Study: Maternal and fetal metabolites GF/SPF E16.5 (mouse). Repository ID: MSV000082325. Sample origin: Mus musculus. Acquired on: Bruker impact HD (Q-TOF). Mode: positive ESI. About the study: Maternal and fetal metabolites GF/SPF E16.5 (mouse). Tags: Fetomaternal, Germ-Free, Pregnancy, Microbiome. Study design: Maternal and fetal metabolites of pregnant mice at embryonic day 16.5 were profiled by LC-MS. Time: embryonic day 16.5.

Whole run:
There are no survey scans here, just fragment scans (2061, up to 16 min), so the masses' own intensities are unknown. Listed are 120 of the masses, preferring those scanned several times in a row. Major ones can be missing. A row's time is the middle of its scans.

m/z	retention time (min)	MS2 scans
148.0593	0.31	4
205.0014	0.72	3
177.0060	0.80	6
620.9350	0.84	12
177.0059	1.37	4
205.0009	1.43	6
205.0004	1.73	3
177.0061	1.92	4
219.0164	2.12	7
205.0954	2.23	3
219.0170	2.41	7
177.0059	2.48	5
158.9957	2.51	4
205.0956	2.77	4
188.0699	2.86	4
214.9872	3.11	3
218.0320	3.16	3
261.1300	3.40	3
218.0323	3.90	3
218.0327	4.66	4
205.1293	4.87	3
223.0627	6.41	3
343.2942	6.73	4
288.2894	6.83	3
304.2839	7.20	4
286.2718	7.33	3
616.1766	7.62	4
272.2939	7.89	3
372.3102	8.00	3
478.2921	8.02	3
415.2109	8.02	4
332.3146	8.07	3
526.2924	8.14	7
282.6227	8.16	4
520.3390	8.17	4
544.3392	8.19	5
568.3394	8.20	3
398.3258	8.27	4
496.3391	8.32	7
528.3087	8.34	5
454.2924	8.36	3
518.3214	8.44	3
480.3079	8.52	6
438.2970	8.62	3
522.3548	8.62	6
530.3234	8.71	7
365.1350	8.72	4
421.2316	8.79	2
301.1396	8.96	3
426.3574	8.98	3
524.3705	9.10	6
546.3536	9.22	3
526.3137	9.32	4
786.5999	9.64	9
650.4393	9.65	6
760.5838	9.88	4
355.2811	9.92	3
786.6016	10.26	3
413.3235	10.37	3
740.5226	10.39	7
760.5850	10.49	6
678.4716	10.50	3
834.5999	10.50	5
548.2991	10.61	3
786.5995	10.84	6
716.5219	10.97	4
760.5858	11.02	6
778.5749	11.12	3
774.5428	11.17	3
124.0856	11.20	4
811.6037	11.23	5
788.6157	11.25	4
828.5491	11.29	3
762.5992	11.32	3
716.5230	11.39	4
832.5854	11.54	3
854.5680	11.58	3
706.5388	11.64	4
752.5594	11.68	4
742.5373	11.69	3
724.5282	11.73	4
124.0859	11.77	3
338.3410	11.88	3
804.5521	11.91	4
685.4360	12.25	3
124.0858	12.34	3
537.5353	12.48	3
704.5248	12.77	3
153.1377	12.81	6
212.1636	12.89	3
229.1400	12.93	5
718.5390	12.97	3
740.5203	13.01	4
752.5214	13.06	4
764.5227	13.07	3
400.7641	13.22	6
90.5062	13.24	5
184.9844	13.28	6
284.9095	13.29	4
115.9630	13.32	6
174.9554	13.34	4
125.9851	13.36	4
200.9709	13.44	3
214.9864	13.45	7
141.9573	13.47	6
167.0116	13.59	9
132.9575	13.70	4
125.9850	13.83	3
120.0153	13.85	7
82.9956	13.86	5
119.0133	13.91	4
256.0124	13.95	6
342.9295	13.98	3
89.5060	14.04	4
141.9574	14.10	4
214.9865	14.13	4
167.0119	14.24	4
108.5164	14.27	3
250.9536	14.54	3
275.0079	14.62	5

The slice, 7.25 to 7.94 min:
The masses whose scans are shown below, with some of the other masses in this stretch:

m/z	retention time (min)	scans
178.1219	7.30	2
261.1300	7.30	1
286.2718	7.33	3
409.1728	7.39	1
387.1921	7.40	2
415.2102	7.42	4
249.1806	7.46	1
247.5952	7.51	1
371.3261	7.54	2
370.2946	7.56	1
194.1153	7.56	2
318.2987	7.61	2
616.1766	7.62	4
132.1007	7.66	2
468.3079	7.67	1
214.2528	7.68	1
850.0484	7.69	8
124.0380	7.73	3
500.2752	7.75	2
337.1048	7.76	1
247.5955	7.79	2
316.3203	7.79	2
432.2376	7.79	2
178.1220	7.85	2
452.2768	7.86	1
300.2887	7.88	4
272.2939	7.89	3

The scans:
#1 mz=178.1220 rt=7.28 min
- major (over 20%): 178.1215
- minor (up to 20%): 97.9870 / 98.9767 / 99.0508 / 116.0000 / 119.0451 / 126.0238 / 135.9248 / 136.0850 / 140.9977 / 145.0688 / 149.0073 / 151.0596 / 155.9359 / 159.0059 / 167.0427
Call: Best ion formula, uncertain: C11H16NO+. A better scan would help confirm this.

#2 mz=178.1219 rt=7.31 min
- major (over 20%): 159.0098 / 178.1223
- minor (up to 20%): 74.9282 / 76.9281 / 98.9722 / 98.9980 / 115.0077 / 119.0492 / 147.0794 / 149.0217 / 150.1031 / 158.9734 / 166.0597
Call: Best ion formula, uncertain: C11H16NO+. A better scan would help confirm this.

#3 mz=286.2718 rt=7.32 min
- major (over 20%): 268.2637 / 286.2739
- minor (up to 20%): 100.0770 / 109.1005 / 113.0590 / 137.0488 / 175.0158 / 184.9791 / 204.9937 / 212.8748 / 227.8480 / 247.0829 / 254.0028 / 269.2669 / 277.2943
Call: Likely formula C17H35NO2 ([M+H]+, ion C17H36NO2+). A better scan would help confirm this. (p = 0.75).
Assigned peaks: 286.2739 C17H36NO2+ precursor | 268.2637 C17H34NO+ loss of H2O | 113.0590 C6H9O2+ | 109.1005 C8H13+

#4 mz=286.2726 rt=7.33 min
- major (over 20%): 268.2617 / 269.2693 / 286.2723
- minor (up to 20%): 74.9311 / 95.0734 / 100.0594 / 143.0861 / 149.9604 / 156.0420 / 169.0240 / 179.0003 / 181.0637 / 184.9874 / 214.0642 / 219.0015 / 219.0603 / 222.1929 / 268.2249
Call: Likely formula C17H35NO2 ([M+H]+, ion C17H36NO2+). (p = 0.81).
Assigned peaks: 286.2723 C17H36NO2+ precursor | 268.2617 C17H34NO+ loss of H2O

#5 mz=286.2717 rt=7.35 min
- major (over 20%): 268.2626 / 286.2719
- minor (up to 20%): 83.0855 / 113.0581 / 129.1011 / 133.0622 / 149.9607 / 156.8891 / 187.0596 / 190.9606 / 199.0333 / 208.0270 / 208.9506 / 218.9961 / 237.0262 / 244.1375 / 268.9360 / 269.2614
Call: Likely formula C17H35NO2 ([M+H]+, ion C17H36NO2+). A better scan would help confirm this. (p = 0.74).
Assigned peaks: 286.2719 C17H36NO2+ precursor | 268.2626 C17H34NO+ loss of H2O | 83.0855 C6H11+

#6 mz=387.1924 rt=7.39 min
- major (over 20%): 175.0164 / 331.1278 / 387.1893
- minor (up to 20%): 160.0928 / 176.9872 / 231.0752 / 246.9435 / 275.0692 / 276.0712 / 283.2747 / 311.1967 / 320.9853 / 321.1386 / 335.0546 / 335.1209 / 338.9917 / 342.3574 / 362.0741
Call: Best ion formula, uncertain: C21H27N2O5+. (p = 0.59).
Assigned peaks: 387.1893 C21H27N2O5+ precursor | 331.1278 C17H19N2O5+ loss of C4H8 | 231.0752 C12H11N2O3+

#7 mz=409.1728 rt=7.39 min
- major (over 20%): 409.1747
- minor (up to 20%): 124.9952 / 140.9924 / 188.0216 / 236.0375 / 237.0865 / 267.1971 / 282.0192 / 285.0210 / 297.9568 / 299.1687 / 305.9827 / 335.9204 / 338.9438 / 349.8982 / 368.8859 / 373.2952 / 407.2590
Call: Composition C21H26N2NaO5+; not identified further. This ion alone may not settle the call.

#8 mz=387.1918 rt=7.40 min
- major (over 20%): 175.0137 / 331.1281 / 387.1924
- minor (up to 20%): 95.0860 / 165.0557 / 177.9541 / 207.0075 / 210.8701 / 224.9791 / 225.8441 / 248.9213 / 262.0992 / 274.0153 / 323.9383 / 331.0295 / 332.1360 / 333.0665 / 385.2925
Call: Likely formula C21H26N2O5 ([M+H]+, ion C21H27N2O5+). (p = 0.83).
Assigned peaks: 387.1924 C21H27N2O5+ precursor | 332.1360 C17H20N2O5+• | 331.1281 C17H19N2O5+ loss of C4H8 | 262.0992 C18H14O2+• | 165.0557 C12H7N+• | 95.0860 C7H11+

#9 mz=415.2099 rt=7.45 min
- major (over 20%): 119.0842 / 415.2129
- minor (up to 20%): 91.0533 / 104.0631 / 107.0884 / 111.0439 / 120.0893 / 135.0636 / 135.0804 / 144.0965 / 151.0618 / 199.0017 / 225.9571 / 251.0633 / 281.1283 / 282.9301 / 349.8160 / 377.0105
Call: Best ion formula, uncertain: C22H32NaO6+. (p = 0.59). Likely class: Prenol lipids.
Assigned peaks: 135.0804 C9H11O+ | 135.0636 C5H11O4+ | 119.0842 C9H11+ | 111.0439 C6H7O2+ | 91.0533 C7H7+
Candidates for C22H32O6 [M+Na]+, with the chance of each: CC(=O)OC1(C)C(OC(=O)C2(C)OC2C)CCC2(C)CC(=O)C(=C(C)C)CC21 0.43 | none of these 0.57

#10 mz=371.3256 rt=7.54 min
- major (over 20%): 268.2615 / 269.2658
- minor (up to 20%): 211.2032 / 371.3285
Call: Best ion formula, uncertain: C21H43N2O3+. A better scan would help confirm this. (p = 0.78).
Assigned peaks: 371.3285 C21H43N2O3+ precursor | 268.2615 C17H34NO+

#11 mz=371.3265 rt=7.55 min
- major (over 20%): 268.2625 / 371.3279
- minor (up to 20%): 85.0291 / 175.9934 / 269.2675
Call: Best ion formula, uncertain: C21H43N2O3+. A better scan would help confirm this. (p = 0.78).
Assigned peaks: 371.3279 C21H43N2O3+ precursor | 268.2625 C17H34NO+ | 85.0291 C4H5O2+

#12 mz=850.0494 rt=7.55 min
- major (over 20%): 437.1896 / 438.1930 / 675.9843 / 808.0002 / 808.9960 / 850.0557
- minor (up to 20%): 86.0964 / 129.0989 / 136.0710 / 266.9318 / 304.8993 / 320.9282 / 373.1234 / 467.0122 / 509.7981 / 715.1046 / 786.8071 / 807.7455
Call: Losses from the precursor: C3H6 to 808.0002.

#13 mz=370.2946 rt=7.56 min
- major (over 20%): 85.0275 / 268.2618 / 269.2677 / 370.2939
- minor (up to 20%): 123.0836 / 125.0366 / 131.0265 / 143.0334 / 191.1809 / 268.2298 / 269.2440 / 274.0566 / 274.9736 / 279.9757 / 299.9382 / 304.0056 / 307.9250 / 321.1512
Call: Best ion formula, uncertain: C21H40NO4+. (p = 0.83).
Assigned peaks: 370.2939 C21H40NO4+ precursor | 268.2618 C17H34NO+ | 143.0334 C6H7O4+ | 85.0275 C4H5O2+

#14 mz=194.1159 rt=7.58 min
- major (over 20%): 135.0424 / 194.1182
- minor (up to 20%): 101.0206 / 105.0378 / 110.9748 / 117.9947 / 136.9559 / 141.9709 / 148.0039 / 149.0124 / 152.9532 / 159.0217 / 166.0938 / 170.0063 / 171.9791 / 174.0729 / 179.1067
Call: Best ion formula, uncertain: C11H16NO2+. A better scan would help confirm this.

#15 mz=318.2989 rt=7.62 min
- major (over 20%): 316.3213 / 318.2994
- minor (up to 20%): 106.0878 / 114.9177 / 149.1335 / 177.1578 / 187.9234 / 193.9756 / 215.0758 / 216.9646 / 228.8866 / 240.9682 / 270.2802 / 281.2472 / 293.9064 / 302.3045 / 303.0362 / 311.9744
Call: Best ion formula, uncertain: C18H40NO3+. A better scan would help confirm this.

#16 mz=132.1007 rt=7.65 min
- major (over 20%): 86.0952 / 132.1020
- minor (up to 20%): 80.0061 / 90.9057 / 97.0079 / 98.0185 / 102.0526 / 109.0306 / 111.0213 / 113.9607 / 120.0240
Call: [M+H]+ of C6H13NO2; a weak lead is Leucine, CC(C)CC(N)C(=O)O or something close to it. A better scan would help confirm this. (p = 0.54).
Assigned peaks: 132.1020 C6H14NO2+ precursor | 86.0952 C5H12N+ loss of CH2O2

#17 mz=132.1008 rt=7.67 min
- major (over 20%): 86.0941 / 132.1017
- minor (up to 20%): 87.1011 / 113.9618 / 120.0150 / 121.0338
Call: Best ion formula, uncertain: C6H14NO2+. A better scan would help confirm this.

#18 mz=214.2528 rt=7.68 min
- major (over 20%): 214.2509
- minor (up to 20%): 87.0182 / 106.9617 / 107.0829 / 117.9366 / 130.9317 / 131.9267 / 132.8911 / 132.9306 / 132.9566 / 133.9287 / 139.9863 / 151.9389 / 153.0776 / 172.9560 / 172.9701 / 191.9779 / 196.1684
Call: Best ion formula, uncertain: C14H32N+.

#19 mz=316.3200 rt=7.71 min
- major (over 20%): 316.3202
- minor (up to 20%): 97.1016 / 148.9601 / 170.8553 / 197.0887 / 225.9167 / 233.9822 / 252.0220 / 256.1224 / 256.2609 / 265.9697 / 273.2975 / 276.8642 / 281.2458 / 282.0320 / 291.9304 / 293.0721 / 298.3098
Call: Best ion formula, uncertain: C19H42NO2+.

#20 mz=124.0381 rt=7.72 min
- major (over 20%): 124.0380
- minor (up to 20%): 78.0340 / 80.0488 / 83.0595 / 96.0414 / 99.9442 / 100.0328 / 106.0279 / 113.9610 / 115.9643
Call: Likely formula C6H5NO2 ([M+H]+, ion C6H6NO2+).

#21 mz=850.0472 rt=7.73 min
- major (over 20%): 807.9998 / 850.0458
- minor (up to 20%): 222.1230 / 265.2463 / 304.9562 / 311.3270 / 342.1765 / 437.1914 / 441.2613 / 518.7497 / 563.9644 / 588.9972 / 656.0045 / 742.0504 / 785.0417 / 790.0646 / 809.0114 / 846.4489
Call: Losses from the precursor: C3H6 to 807.9998.

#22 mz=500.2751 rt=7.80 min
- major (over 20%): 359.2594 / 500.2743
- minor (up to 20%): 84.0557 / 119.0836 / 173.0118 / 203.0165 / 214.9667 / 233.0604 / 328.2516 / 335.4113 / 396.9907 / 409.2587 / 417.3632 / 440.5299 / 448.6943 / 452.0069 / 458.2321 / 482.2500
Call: Lipid: LPE 20:5 (C25H42NO7P, [M+H]+). The chain is known only by its carbons and double bonds.
Assigned peaks: 500.2743 C25H43NO7P+ precursor | 458.2321 C22H37NO7P+ loss of C3H6 | 359.2594 C23H35O3+ | 233.0604 C16H9O2+

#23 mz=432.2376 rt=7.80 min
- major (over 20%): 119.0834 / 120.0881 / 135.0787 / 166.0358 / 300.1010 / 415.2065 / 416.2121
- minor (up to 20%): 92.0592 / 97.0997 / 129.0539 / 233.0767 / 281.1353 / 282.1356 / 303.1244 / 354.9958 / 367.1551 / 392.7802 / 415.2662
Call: Best ion formula, uncertain: C24H34NO6+. This spectrum alone may not be enough to confirm it. Much of the strong signal is not assigned to this ion.

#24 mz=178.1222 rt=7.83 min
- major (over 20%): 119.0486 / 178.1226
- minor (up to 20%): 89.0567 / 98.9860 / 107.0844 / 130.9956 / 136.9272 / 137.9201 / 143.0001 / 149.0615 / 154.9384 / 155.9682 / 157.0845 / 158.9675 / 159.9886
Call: Best ion formula, uncertain: C11H16NO+.

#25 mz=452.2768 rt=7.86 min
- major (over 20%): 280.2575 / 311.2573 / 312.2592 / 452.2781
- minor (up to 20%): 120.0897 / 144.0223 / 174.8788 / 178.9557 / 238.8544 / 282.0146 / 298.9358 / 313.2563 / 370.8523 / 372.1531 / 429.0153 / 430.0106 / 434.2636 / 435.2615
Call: Composition C21H43NO7P+; not identified further.

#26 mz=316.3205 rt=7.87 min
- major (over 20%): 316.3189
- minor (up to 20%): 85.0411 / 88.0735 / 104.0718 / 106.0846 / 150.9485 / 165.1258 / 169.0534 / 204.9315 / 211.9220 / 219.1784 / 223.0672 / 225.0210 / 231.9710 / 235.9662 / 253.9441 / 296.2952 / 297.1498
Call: Best ion formula, uncertain: C19H42NO2+.

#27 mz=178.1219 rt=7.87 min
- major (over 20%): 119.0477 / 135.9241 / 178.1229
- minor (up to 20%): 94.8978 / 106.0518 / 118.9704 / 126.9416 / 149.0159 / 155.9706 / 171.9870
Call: Best ion formula, uncertain: C11H16NO+. A better scan would help confirm this.

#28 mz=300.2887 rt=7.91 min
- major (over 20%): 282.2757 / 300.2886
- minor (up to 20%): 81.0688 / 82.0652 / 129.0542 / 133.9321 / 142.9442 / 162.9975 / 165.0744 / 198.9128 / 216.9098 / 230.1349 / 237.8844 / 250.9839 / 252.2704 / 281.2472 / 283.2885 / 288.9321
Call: Likely formula C18H37NO2 ([M+H]+, ion C18H38NO2+).

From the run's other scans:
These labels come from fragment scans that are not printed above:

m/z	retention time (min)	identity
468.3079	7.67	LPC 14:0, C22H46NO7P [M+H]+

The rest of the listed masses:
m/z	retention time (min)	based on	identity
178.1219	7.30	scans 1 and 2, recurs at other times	tentatively C11H16NO+ (perhaps background, or a peak's tail)
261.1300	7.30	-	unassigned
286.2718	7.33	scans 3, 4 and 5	probably C17H35NO2 [M+H]+
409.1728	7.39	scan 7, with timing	probably [M+Na]+ of the molecule that gives 387.1921 (C21H26N2O5)
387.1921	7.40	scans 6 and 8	probably C21H26N2O5 [M+H]+
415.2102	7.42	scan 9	tentatively C22H32NaO6+
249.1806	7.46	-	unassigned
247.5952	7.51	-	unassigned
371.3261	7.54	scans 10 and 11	tentatively C21H43N2O3+
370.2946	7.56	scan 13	tentatively C21H40NO4+
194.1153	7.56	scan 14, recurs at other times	tentatively C11H16NO2+ (perhaps background, or a peak's tail)
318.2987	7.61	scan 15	tentatively C18H40NO3+
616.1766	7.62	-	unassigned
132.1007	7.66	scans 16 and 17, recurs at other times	tentatively Leucine or an isomer, C6H13NO2 [M+H]+ (perhaps background, or a peak's tail)
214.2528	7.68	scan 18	tentatively C14H32N+
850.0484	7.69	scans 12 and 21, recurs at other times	unassigned (perhaps background, or a peak's tail)
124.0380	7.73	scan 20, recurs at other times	probably C6H5NO2 [M+H]+ (perhaps background, or a peak's tail)
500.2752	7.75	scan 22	LPE 20:5, C25H42NO7P [M+H]+
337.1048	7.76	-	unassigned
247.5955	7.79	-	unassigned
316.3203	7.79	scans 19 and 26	tentatively C19H42NO2+
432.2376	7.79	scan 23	tentatively C24H34NO6+ (the spectrum may be mixed)
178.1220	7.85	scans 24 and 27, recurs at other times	tentatively C11H16NO+ (perhaps background, or a peak's tail)
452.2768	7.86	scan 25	probably C21H43NO7P+
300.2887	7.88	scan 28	probably C18H37NO2 [M+H]+
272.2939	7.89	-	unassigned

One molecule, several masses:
- At 7.40 min, 2 masses probably come from one molecule, C21H26N2O5: 387.1921 [M+H]+ and 409.1728 [M+Na]+.